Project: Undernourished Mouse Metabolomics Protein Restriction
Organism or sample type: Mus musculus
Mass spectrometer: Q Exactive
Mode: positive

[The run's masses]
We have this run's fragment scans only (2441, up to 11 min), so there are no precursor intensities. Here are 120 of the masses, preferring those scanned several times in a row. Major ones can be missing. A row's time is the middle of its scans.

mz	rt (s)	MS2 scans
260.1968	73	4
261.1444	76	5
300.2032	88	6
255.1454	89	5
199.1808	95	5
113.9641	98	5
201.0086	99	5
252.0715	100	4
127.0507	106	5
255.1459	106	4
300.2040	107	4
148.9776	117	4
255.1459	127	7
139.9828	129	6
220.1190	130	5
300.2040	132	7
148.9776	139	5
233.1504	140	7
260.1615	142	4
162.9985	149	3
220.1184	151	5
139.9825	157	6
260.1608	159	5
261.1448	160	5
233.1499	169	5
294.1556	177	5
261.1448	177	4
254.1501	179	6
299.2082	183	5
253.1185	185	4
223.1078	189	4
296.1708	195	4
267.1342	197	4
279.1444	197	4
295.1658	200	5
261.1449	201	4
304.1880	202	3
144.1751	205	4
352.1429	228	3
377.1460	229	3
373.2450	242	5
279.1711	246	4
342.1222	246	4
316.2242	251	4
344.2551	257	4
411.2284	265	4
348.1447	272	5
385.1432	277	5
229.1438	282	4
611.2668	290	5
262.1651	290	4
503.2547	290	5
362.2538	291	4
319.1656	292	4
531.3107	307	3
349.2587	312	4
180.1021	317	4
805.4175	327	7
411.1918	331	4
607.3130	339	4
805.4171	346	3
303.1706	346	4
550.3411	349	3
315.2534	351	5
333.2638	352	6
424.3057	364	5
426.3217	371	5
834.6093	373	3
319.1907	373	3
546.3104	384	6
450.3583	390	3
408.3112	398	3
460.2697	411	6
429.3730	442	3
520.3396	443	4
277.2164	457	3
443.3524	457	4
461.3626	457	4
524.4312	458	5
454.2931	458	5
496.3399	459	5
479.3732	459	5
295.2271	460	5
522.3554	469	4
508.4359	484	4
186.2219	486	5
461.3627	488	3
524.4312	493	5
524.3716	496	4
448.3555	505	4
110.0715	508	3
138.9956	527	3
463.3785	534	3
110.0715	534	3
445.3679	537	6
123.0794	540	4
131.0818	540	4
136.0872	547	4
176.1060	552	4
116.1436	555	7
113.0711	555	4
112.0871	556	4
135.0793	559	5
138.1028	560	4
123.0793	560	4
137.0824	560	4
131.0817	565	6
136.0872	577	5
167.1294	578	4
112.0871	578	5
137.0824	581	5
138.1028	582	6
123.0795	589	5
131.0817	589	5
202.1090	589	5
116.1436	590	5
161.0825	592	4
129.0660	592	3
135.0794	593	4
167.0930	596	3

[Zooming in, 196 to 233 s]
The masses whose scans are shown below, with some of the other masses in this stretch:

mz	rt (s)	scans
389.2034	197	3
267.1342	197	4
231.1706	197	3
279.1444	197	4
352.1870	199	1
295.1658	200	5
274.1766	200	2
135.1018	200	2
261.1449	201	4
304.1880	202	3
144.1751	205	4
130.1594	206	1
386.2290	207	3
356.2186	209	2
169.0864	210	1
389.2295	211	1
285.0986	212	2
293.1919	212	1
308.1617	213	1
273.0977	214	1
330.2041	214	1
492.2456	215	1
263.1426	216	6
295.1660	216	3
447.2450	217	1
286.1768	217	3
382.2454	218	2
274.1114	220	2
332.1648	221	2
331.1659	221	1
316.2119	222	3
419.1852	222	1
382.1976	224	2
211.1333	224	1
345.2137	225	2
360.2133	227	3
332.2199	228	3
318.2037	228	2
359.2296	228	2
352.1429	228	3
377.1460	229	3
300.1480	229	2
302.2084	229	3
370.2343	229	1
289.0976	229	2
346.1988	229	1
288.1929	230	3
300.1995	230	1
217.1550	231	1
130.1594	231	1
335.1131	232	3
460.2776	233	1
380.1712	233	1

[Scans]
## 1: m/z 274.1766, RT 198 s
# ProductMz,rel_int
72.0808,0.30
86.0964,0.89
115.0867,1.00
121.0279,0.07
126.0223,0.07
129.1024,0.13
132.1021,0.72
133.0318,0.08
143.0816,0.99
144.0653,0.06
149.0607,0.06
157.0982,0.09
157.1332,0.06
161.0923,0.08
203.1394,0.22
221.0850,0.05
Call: C12H24N3O4+; most likely C12H23N3O4 as [M+H]+. No structure assigned.
Chance of each structure for C12H23N3O4 [M+H]+: Ala-Ala-Leu, CC(C)CC(NC(=O)C(C)NC(=O)C(C)N)C(=O)O, p=19%; Ala-Ala-Ile, CCC(C)C(NC(=O)C(C)NC(=O)C(C)N)C(=O)O, p=14%; something else, p=67%
Peak assignments: m/z 72.0808 C4H10N+; m/z 86.0964 C5H12N+ (loss of C7H12N2O4); m/z 115.0867 C5H11N2O+ (loss of C7H13NO3); m/z 121.0279 C7H5O2+; m/z 129.1024 C6H13N2O+ (loss of C6H11NO3); m/z 132.1021 C6H14NO2+ (loss of C6H10N2O2); m/z 143.0816 C6H11N2O2+ (loss of C6H13NO2); m/z 144.0653 C6H10NO3+ (loss of C6H14N2O); m/z 149.0607 C9H9O2+; m/z 157.0982 C7H13N2O2+ (loss of C5H11NO2); m/z 157.1332 C8H17N2O+ (loss of C4H7NO3); m/z 161.0923 C6H13N2O3+ (loss of C6H11NO); m/z 203.1394 C9H19N2O3+ (loss of C3H5NO)

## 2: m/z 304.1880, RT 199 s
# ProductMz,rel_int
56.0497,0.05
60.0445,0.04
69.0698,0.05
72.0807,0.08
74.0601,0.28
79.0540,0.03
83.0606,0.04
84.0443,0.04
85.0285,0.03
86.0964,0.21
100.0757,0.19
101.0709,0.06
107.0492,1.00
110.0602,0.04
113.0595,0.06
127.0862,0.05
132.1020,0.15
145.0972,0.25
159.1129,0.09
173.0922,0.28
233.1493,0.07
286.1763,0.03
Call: C13H26N3O5+; most likely C13H25N3O5 as [M+H]+. No structure assigned.
Peak assignments: m/z 56.0497 C3H6N+; m/z 69.0698 C5H9+; m/z 72.0807 C4H10N+; m/z 74.0601 C3H8NO+; m/z 83.0606 C4H7N2+; m/z 86.0964 C5H12N+; m/z 100.0757 C5H10NO+; m/z 101.0709 C4H9N2O+; m/z 107.0492 C7H7O+; m/z 110.0602 C6H8NO+ (loss of C7H18N2O4); m/z 113.0595 C6H9O2+ (loss of C7H17N3O3); m/z 127.0862 C6H11N2O+ (loss of C7H15NO4); m/z 132.1020 C6H14NO2+ (loss of C7H12N2O3); m/z 145.0972 C6H13N2O2+ (loss of C7H13NO3); m/z 159.1129 C7H15N2O2+ (loss of C6H11NO3); m/z 173.0922 C7H13N2O3+ (loss of C6H13NO2); m/z 233.1493 C10H21N2O4+ (loss of C3H5NO)

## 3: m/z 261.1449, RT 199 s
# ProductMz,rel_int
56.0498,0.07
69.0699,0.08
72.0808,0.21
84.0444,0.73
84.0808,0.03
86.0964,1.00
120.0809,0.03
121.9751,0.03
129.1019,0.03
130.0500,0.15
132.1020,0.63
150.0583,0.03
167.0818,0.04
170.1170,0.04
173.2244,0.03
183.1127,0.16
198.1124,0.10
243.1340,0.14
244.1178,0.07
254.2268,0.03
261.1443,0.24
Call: [M+H]+ of C11H20N2O5. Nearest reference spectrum gamma-Glutamylleucine, CC(C)CC(N=C(O)CCC(N)C(=O)O)C(=O)O; the fit is partial, so an isomer is as likely. Compound class: Carboxylic acids and derivatives.
Peak assignments: m/z 56.0498 C3H6N+; m/z 84.0444 C4H6NO+ (loss of C7H15NO4); m/z 86.0964 C5H12N+ (loss of C6H9NO5); m/z 130.0500 C5H8NO3+ (loss of C6H13NO2); m/z 132.1020 C6H14NO2+ (loss of C5H7NO3); m/z 170.1170 C9H16NO2+ (loss of C2H5NO3); m/z 198.1124 C10H16NO3+ (loss of CH5NO2); m/z 243.1340 C11H19N2O4+ (loss of H2O); m/z 244.1178 C11H18NO5+ (loss of NH3); m/z 261.1443 precursor

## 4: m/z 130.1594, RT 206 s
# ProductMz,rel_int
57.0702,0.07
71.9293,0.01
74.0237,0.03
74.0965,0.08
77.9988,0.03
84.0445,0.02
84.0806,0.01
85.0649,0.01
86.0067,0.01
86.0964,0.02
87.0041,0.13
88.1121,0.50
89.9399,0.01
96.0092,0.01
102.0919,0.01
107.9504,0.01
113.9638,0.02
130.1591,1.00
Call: The ion is C8H20N+. Likely class: Organonitrogen compounds.
Peak assignments: m/z 57.0702 C4H9+ (loss of C4H11N); m/z 74.0965 C4H12N+ (loss of C4H8); m/z 88.1121 C5H14N+ (loss of C3H6); m/z 130.1591 precursor

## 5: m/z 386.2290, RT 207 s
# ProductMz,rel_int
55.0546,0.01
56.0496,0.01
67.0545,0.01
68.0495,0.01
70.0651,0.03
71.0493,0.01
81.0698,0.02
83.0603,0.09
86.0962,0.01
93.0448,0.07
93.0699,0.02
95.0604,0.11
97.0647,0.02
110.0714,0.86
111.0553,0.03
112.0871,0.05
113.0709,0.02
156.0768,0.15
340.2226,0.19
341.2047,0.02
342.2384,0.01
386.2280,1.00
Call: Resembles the [M+H]+ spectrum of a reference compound (CCCCCC(C)NC(Cc1cnc[nH]1)C(=O)O, m/z 254.1863); the precursor differs by +C5H8O4. 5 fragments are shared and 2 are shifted. So [M+H]+ of C18H31N3O6. Treat the relationship as a lead only.
Peak assignments: m/z 83.0603 C4H7N2+; m/z 93.0448 C5H5N2+; m/z 95.0604 C5H7N2+; m/z 110.0714 C5H8N3+; m/z 112.0871 C5H10N3+; m/z 156.0768 C6H10N3O2+; m/z 340.2226 C17H30N3O4+ (loss of CH2O2); m/z 342.2384 C17H32N3O4+ (loss of CO2); m/z 386.2280 precursor

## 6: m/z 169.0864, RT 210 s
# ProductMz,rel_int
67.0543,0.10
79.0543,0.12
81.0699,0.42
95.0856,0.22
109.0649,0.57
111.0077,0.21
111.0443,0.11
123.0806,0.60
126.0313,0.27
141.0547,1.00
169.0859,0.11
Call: C9H13O3+; most likely C9H12O3 as [M+H]+. No structure assigned.
Peak assignments: m/z 67.0543 C5H7+ (loss of C4H6O3); m/z 79.0543 C6H7+ (loss of C3H6O3); m/z 81.0699 C6H9+ (loss of C3H4O3); m/z 95.0856 C7H11+ (loss of C2H2O3); m/z 109.0649 C7H9O+ (loss of C2H4O2); m/z 111.0077 C5H3O3+ (loss of C4H10); m/z 111.0443 C6H7O2+ (loss of C3H6O); m/z 123.0806 C8H11O+ (loss of CH2O2); m/z 126.0313 C6H6O3+•; m/z 141.0547 C7H9O3+ (loss of C2H4); m/z 169.0859 precursor

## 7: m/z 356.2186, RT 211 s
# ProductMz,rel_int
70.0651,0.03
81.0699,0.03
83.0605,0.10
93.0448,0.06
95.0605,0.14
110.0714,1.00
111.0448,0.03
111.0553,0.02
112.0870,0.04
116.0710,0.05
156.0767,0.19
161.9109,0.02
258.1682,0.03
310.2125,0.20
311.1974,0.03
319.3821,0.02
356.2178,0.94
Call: C17H30N3O5+; most likely C17H29N3O5 as [M+H]+. No structure assigned.
Peak assignments: m/z 83.0605 C4H7N2+; m/z 93.0448 C5H5N2+; m/z 95.0605 C5H7N2+; m/z 110.0714 C5H8N3+; m/z 112.0870 C5H10N3+; m/z 116.0710 C5H10NO2+; m/z 156.0767 C6H10N3O2+; m/z 310.2125 C16H28N3O3+ (loss of CH2O2); m/z 356.2178 precursor

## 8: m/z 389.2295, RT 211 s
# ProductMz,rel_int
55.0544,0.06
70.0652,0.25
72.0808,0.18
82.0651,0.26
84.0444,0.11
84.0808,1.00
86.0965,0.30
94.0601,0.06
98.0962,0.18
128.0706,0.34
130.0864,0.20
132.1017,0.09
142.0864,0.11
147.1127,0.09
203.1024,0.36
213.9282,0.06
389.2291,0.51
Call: C18H33N2O7+; most likely C18H32N2O7 as [M+H]+. No structure assigned.
Peak assignments: m/z 55.0544 C4H7+; m/z 70.0652 C4H8N+; m/z 72.0808 C4H10N+; m/z 82.0651 C5H8N+; m/z 84.0444 C4H6NO+; m/z 84.0808 C5H10N+; m/z 86.0965 C5H12N+; m/z 98.0962 C6H12N+; m/z 128.0706 C6H10NO2+; m/z 130.0864 C6H12NO2+; m/z 132.1017 C6H14NO2+; m/z 142.0864 C7H12NO2+; m/z 147.1127 C6H15N2O2+; m/z 203.1024 C8H15N2O4+ (loss of C10H18O3); m/z 389.2291 precursor

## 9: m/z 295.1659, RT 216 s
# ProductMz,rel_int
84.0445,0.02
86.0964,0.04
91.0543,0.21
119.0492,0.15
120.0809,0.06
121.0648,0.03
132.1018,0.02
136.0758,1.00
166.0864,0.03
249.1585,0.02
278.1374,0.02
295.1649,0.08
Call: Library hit: H-Tyr-Leu-OH; C15H22N2O4; [M+H]+; N(C(=O)C(N)Cc1ccc(O)cc1)C(CC(C)C)C(=O)O. The isomer H-Tyr-Ile-OH (CCC(C)C(NC(=O)C(N)Cc1ccc(O)cc1)C(=O)O) fits about as well. Class: Organic acids and derivatives > Carboxylic acids and derivatives.
Peak assignments: m/z 84.0445 C4H6NO+; m/z 86.0964 C5H12N+; m/z 91.0543 C7H7+; m/z 119.0492 C8H7O+ (loss of C7H16N2O3); m/z 120.0809 C8H10N+ (loss of C7H13NO4); m/z 121.0648 C8H9O+ (loss of C7H14N2O3); m/z 132.1018 C6H14NO2+ (loss of C9H9NO2); m/z 136.0758 C8H10NO+ (loss of C7H13NO3); m/z 166.0864 C9H12NO2+ (loss of C6H11NO2); m/z 295.1649 precursor

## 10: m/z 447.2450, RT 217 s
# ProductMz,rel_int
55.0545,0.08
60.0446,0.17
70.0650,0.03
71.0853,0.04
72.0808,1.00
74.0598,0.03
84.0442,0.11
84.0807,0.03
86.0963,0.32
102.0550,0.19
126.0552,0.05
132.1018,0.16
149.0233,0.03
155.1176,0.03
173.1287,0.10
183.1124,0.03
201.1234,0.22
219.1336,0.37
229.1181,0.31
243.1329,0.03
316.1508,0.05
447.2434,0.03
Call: C19H35N4O8+; most likely C19H34N4O8 as [M+H]+. No structure assigned.
Chance of each structure for C19H34N4O8 [M+H]+: CC(C)CC(NC(=O)C(CO)NC(=O)C(CCC(=O)O)NC(=O)C(N)C(C)C)C(=O)O (in silico), p=19%; something else, p=81%
Peak assignments: m/z 55.0545 C4H7+; m/z 60.0446 C2H6NO+; m/z 72.0808 C4H10N+; m/z 84.0442 C4H6NO+; m/z 86.0963 C5H12N+; m/z 102.0550 C4H8NO2+; m/z 126.0552 C6H8NO2+; m/z 132.1018 C6H14NO2+; m/z 173.1287 C8H17N2O2+; m/z 201.1234 C9H17N2O3+; m/z 219.1336 C9H19N2O4+; m/z 229.1181 C10H17N2O4+; m/z 316.1508 C13H22N3O6+ (loss of C6H13NO2); m/z 447.2434 precursor

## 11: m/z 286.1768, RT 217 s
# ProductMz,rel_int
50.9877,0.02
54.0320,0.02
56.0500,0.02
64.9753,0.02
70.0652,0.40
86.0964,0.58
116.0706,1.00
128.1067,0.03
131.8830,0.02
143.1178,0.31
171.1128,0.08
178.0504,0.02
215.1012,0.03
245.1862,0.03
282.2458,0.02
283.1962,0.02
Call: C13H24N3O4+; most likely C13H23N3O4 as [M+H]+. No structure assigned. Likely class: Carboxylic acids and derivatives.
Chance of each structure for C13H23N3O4 [M+H]+: Gly-Ile-Pro, CCC(C)C(NC(=O)CN)C(=O)N1CCCC1C(=O)O, p=46%; Gly-Leu-Pro, CC(C)CC(NC(=O)CN)C(=O)N1CCCC1C(=O)O, p=4%; something else, p=50%
Peak assignments: m/z 70.0652 C4H8N+; m/z 86.0964 C5H12N+; m/z 116.0706 C5H10NO2+ (loss of C8H14N2O2); m/z 143.1178 C7H15N2O+ (loss of C6H9NO3); m/z 171.1128 C8H15N2O2+ (loss of C5H9NO2)

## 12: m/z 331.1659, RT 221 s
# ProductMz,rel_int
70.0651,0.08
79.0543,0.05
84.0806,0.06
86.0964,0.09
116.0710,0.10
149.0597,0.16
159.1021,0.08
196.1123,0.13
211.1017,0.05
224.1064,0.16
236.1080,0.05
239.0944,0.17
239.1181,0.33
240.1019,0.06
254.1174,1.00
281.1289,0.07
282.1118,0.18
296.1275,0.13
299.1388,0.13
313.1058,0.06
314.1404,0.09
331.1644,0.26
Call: Formula only (level 4): C18H22N2O4, [M+H]+.
Peak assignments: m/z 70.0651 C4H8N+; m/z 79.0543 C6H7+; m/z 84.0806 C5H10N+; m/z 86.0964 C5H12N+; m/z 116.0710 C5H10NO2+; m/z 149.0597 C9H9O2+ (loss of C9H14N2O2); m/z 159.1021 C8H15O3+ (loss of C10H8N2O); m/z 196.1123 C14H14N+ (loss of C4H9NO4); m/z 224.1064 C15H14NO+ (loss of C3H9NO3); m/z 236.1080 C16H14NO+; m/z 239.0944 C15H13NO2+•; m/z 239.1181 C15H15N2O+ (loss of C3H8O3); m/z 240.1019 C15H14NO2+ (loss of C3H9NO2); m/z 254.1174 C16H16NO2+ (loss of C2H7NO2); m/z 281.1289 C17H17N2O2+; m/z 282.1118 C17H16NO3+; m/z 296.1275 C18H18NO3+ (loss of H2O + NH3); m/z 299.1388 C17H19N2O3+ (loss of CH4O); m/z 331.1644 precursor

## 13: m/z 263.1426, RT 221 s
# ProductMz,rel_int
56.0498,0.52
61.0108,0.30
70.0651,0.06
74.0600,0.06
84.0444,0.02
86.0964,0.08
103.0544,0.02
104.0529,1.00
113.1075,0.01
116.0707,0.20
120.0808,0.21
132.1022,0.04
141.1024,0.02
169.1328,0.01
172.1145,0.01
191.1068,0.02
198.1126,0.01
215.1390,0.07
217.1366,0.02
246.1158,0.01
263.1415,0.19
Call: C11H23N2O3S+; most likely C11H22N2O3S as [M+H]+. No structure assigned. Likely class: Carboxylic acids and derivatives.
Peak assignments: m/z 56.0498 C3H6N+; m/z 61.0108 C2H5S+; m/z 70.0651 C4H8N+ (loss of C7H15NO3S); m/z 74.0600 C3H8NO+ (loss of C8H15NO2S); m/z 86.0964 C5H12N+ (loss of C6H11NO3S); m/z 104.0529 C4H10NS+ (loss of C7H13NO3); m/z 116.0707 C5H10NO2+ (loss of C6H13NOS); m/z 120.0808 C8H10N+; m/z 132.1022 C6H14NO2+ (loss of C5H9NOS); m/z 215.1390 C10H19N2O3+ (loss of CH4S); m/z 263.1415 precursor

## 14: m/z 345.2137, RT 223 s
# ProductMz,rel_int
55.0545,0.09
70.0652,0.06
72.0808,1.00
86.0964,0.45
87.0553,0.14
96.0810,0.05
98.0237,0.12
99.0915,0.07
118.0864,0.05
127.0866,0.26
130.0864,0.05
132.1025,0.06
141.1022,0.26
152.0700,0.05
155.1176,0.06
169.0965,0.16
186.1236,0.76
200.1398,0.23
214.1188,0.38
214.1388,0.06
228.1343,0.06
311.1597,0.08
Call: C15H29N4O5+; most likely C15H28N4O5 as [M+H]+. No structure assigned.
Chance of each structure for C15H28N4O5 [M+H]+: Asn-Val-Ile, CCC(C)C(NC(=O)C(NC(=O)C(N)CC(N)=O)C(C)C)C(=O)O, p=11%; Asn-Val-Leu, CC(C)CC(NC(=O)C(NC(=O)C(N)CC(N)=O)C(C)C)C(=O)O, p=5%; something else, p=84%
Peak assignments: m/z 55.0545 C4H7+; m/z 70.0652 C4H8N+; m/z 72.0808 C4H10N+; m/z 86.0964 C5H12N+; m/z 87.0553 C3H7N2O+; m/z 96.0810 C6H10N+; m/z 98.0237 C4H4NO2+; m/z 99.0915 C5H11N2+; m/z 118.0864 C5H12NO2+; m/z 127.0866 C6H11N2O+; m/z 130.0864 C6H12NO2+; m/z 132.1025 C6H14NO2+; m/z 141.1022 C7H13N2O+; m/z 152.0700 C8H10NO2+ (loss of C7H19N3O3); m/z 155.1176 C8H15N2O+ (loss of C7H14N2O4); m/z 169.0965 C8H13N2O2+ (loss of C7H16N2O3); m/z 186.1236 C8H16N3O2+ (loss of C7H13NO3); m/z 200.1398 C9H18N3O2+ (loss of C6H11NO3); m/z 214.1188 C9H16N3O3+ (loss of C6H13NO2); m/z 228.1343 C10H18N3O3+ (loss of C5H11NO2)

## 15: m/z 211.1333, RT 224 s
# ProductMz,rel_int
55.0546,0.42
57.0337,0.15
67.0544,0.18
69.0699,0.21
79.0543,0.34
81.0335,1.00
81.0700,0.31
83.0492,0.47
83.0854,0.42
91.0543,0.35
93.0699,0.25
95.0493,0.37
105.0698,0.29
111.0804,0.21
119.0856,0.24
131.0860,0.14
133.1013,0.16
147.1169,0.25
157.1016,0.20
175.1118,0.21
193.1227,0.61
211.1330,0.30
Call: The ion is C12H19O3+. Possibly formed in the source.
Peak assignments: m/z 55.0546 C4H7+ (loss of C8H12O3); m/z 57.0337 C3H5O+ (loss of C9H14O2); m/z 67.0544 C5H7+ (loss of C7H12O3); m/z 69.0699 C5H9+ (loss of C7H10O3); m/z 79.0543 C6H7+ (loss of C6H12O3); m/z 81.0335 C5H5O+ (loss of C7H14O2); m/z 81.0700 C6H9+ (loss of C6H10O3); m/z 83.0492 C5H7O+ (loss of C7H12O2); m/z 83.0854 C6H11+ (loss of C6H8O3); m/z 91.0543 C7H7+ (loss of C5H12O3); m/z 93.0699 C7H9+ (loss of C5H10O3); m/z 95.0493 C6H7O+ (loss of C6H12O2); m/z 105.0698 C8H9+ (loss of C4H10O3); m/z 111.0804 C7H11O+ (loss of C5H8O2); m/z 119.0856 C9H11+ (loss of C3H8O3); m/z 131.0860 C10H11+; m/z 133.1013 C10H13+ (loss of C2H6O3); m/z 147.1169 C11H15+ (loss of CH2O2 + H2O); m/z 157.1016 C12H13+ (loss of 3 H2O); m/z 175.1118 C12H15O+ (loss of 2 H2O); m/z 193.1227 C12H17O2+ (loss of H2O); m/z 211.1330 precursor

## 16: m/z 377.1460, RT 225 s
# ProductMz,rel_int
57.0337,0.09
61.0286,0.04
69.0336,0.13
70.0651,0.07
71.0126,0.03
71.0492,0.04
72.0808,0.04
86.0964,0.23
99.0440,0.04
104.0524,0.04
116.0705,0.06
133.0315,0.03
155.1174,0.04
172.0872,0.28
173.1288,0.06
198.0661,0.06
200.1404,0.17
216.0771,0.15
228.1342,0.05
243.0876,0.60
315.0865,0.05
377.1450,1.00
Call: C17H20N4O6, [M+H]+: Riboflavin or an isomer (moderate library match). Cc1cc2nc3c(=O)[nH]c(=O)nc-3n(CC(O)C(O)C(O)CO)c2cc1C. Compound class: Pteridines and derivatives.
Peak assignments: m/z 57.0337 C3H5O+; m/z 61.0286 C2H5O2+; m/z 69.0336 C4H5O+; m/z 71.0126 C3H3O2+; m/z 71.0492 C4H7O+; m/z 99.0440 C5H7O2+; m/z 172.0872 C10H10N3+; m/z 198.0661 C11H8N3O+ (loss of C6H13NO5); m/z 216.0771 C11H10N3O2+ (loss of C6H11NO4); m/z 243.0876 C12H11N4O2+ (loss of C5H10O4); m/z 377.1450 precursor

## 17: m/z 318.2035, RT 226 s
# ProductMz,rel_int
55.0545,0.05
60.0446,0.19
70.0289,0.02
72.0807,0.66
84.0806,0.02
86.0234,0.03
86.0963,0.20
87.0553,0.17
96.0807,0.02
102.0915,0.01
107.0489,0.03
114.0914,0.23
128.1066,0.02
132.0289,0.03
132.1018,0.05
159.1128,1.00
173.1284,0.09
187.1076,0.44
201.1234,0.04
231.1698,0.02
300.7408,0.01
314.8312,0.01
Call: C14H28N3O5+; most likely C14H27N3O5 as [M+H]+. No structure assigned.
Chance of each structure for C14H27N3O5 [M+H]+: Ser-Val-Leu, CC(C)CC(NC(=O)C(NC(=O)C(N)CO)C(C)C)C(=O)O, p=15%; Ser-Val-Ile, CCC(C)C(NC(=O)C(NC(=O)C(N)CO)C(C)C)C(=O)O, p=12%; something else, p=73%
Peak assignments: m/z 55.0545 C4H7+; m/z 60.0446 C2H6NO+; m/z 72.0807 C4H10N+; m/z 86.0963 C5H12N+; m/z 87.0553 C3H7N2O+; m/z 114.0914 C6H12NO+; m/z 132.1018 C6H14NO2+ (loss of C8H14N2O3); m/z 159.1128 C7H15N2O2+ (loss of C7H13NO3); m/z 173.1284 C8H17N2O2+ (loss of C6H11NO3); m/z 187.1076 C8H15N2O3+ (loss of C6H13NO2)

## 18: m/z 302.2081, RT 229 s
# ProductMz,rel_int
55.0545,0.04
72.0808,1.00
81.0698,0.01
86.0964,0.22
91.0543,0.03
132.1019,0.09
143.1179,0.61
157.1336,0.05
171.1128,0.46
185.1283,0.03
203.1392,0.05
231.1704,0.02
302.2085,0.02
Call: C14H28N3O4+; most likely C14H27N3O4 as [M+H]+. No structure assigned.
Chance of each structure for C14H27N3O4 [M+H]+: Ala-Val-Ile, CCC(C)C(NC(=O)C(NC(=O)C(C)N)C(C)C)C(=O)O, p=18%; Ala-Val-Leu, CC(C)CC(NC(=O)C(NC(=O)C(C)N)C(C)C)C(=O)O, p=12%; something else, p=70%
Peak assignments: m/z 55.0545 C4H7+; m/z 72.0808 C4H10N+; m/z 86.0964 C5H12N+; m/z 132.1019 C6H14NO2+ (loss of C8H14N2O2); m/z 143.1179 C7H15N2O+ (loss of C7H13NO3); m/z 157.1336 C8H17N2O+ (loss of C6H11NO3); m/z 171.1128 C8H15N2O2+ (loss of C6H13NO2); m/z 203.1392 C9H19N2O3+ (loss of C5H9NO); m/z 302.2085 precursor

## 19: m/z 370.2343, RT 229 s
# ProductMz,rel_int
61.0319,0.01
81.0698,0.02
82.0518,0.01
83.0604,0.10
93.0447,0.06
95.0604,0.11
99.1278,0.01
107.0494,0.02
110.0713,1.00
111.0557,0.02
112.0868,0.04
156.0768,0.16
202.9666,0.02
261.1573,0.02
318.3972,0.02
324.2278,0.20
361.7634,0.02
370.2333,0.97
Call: Best ion formula, uncertain: C18H32N3O5+. Likely class: Carboxylic acids and derivatives.
Peak assignments: m/z 83.0604 C4H7N2+; m/z 93.0447 C5H5N2+; m/z 95.0604 C5H7N2+; m/z 110.0713 C5H8N3+; m/z 156.0768 C6H10N3O2+; m/z 324.2278 C17H30N3O3+ (loss of CH2O2); m/z 370.2333 precursor

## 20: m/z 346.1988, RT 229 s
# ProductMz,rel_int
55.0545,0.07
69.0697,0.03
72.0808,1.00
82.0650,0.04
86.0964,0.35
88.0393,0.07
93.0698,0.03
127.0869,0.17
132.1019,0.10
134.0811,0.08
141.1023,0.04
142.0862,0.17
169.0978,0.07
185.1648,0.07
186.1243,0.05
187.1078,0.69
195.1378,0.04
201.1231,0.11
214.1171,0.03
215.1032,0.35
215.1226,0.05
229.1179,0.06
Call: C15H28N3O6+; most likely C15H27N3O6 as [M+H]+. No structure assigned.
Chance of each structure for C15H27N3O6 [M+H]+: Val-Asp-Ile, CCC(C)C(NC(=O)C(CC(=O)O)NC(=O)C(N)C(C)C)C(=O)O, p=9%; Val-Asp-Leu, CC(C)CC(NC(=O)C(CC(=O)O)NC(=O)C(N)C(C)C)C(=O)O, p=7%; something else, p=84%
Peak assignments: m/z 55.0545 C4H7+; m/z 72.0808 C4H10N+; m/z 86.0964 C5H12N+; m/z 88.0393 C3H6NO2+; m/z 127.0869 C6H11N2O+; m/z 132.1019 C6H14NO2+; m/z 134.0811 C5H12NO3+; m/z 142.0862 C7H12NO2+; m/z 169.0978 C8H13N2O2+ (loss of C7H15NO4); m/z 185.1648 C10H21N2O+ (loss of C5H7NO5); m/z 186.1243 C8H16N3O2+ (loss of C7H12O4); m/z 187.1078 C8H15N2O3+ (loss of C7H13NO3); m/z 195.1378 C12H19O2+ (loss of C3H9N3O4); m/z 201.1231 C9H17N2O3+ (loss of C6H11NO3); m/z 215.1032 C9H15N2O4+ (loss of C6H13NO2); m/z 229.1179 C10H17N2O4+ (loss of C5H11NO2)

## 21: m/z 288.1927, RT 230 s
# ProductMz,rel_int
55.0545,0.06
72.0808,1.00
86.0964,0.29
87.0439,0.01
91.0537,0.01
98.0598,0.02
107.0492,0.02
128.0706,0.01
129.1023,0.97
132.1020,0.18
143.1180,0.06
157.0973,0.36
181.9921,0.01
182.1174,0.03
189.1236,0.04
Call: C13H26N3O4+; most likely C13H25N3O4 as [M+H]+. No structure assigned. Likely class: Carboxylic acids and derivatives.
Chance of each structure for C13H25N3O4 [M+H]+: Gly-Val-Leu, CC(C)CC(NC(=O)C(NC(=O)CN)C(C)C)C(=O)O, p=32%; Gly-Val-Ile, CCC(C)C(NC(=O)C(NC(=O)CN)C(C)C)C(=O)O, p=7%; something else, p=61%
Peak assignments: m/z 55.0545 C4H7+; m/z 72.0808 C4H10N+; m/z 86.0964 C5H12N+; m/z 129.1023 C6H13N2O+ (loss of C7H13NO3); m/z 132.1020 C6H14NO2+ (loss of C7H12N2O2); m/z 143.1180 C7H15N2O+ (loss of C6H11NO3); m/z 157.0973 C7H13N2O2+ (loss of C6H13NO2); m/z 189.1236 C8H17N2O3+ (loss of C5H9NO)

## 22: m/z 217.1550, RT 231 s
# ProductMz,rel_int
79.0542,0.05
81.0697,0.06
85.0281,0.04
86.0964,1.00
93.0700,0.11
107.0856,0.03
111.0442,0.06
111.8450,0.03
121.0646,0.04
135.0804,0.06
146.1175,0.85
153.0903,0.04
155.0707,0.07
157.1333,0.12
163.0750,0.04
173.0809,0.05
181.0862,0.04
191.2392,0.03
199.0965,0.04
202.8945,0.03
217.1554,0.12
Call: C10H21N2O3+; most likely C10H20N2O3 as [M+H]+. No structure assigned. Likely class: Carboxylic acids and derivatives.
Peak assignments: m/z 79.0542 C6H7+; m/z 81.0697 C6H9+ (loss of C4H12N2O3); m/z 85.0281 C4H5O2+ (loss of C6H16N2O); m/z 86.0964 C5H12N+ (loss of C5H9NO3); m/z 93.0700 C7H9+; m/z 111.0442 C6H7O2+; m/z 135.0804 C9H11O+; m/z 146.1175 C7H16NO2+ (loss of C3H5NO); m/z 153.0903 C9H13O2+; m/z 157.1333 C8H17N2O+ (loss of C2H4O2); m/z 217.1554 precursor

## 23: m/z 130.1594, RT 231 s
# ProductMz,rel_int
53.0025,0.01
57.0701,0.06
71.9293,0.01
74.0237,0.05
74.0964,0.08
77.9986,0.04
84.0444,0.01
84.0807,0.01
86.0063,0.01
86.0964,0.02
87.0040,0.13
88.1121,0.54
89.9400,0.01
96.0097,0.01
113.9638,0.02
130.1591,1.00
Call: The ion is C8H20N+. Likely class: Organonitrogen compounds.
Peak assignments: m/z 57.0701 C4H9+ (loss of C4H11N); m/z 74.0964 C4H12N+ (loss of C4H8); m/z 88.1121 C5H14N+ (loss of C3H6); m/z 130.1591 precursor

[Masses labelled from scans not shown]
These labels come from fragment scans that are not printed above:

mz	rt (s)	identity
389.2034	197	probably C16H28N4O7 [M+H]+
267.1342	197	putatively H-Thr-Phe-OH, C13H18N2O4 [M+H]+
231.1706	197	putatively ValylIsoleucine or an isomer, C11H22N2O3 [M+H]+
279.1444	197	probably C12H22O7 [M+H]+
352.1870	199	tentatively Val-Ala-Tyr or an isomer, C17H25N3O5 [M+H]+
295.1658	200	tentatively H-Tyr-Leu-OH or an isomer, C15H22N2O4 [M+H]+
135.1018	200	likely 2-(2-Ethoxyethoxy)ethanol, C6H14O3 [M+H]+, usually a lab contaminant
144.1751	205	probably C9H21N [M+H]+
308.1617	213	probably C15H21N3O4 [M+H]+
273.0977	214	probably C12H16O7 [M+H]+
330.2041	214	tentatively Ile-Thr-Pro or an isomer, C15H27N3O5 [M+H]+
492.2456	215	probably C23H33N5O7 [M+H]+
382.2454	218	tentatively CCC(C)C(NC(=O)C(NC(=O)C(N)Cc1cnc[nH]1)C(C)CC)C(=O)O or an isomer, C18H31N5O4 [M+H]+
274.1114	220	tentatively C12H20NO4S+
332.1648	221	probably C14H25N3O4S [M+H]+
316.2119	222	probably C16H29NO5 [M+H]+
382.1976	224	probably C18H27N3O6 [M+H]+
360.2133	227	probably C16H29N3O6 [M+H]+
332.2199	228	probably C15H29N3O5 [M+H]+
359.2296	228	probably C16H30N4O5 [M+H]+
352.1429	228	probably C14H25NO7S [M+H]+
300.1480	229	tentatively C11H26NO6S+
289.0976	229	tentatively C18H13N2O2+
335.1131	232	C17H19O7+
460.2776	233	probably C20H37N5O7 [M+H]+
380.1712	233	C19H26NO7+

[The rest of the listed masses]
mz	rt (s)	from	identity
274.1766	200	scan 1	probably C12H23N3O4 [M+H]+
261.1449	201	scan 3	tentatively gamma-Glutamylleucine or an isomer, C11H20N2O5 [M+H]+
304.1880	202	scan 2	probably C13H25N3O5 [M+H]+
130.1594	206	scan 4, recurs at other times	C8H20N+ (perhaps background, or a peak's tail)
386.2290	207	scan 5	probably C18H31N3O6 [M+H]+
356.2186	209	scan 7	probably C17H29N3O5 [M+H]+
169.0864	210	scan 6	probably C9H12O3 [M+H]+
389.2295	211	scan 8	probably C18H32N2O7 [M+H]+
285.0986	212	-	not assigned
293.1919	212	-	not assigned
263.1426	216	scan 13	probably C11H22N2O3S [M+H]+
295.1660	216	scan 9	putatively H-Tyr-Leu-OH or an isomer, C15H22N2O4 [M+H]+
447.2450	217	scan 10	probably C19H34N4O8 [M+H]+
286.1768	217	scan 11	probably C13H23N3O4 [M+H]+
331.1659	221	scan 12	probably C18H22N2O4 [M+H]+
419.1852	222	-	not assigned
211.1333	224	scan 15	C12H19O3+
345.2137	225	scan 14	probably C15H28N4O5 [M+H]+
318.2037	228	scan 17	probably C14H27N3O5 [M+H]+
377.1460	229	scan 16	tentatively Riboflavin or an isomer, C17H20N4O6 [M+H]+
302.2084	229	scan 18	probably C14H27N3O4 [M+H]+
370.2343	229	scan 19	tentatively C18H32N3O5+
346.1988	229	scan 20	probably C15H27N3O6 [M+H]+
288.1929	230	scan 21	probably C13H25N3O4 [M+H]+
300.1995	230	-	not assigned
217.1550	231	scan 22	probably C10H20N2O3 [M+H]+
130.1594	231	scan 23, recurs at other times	C8H20N+ (perhaps background, or a peak's tail)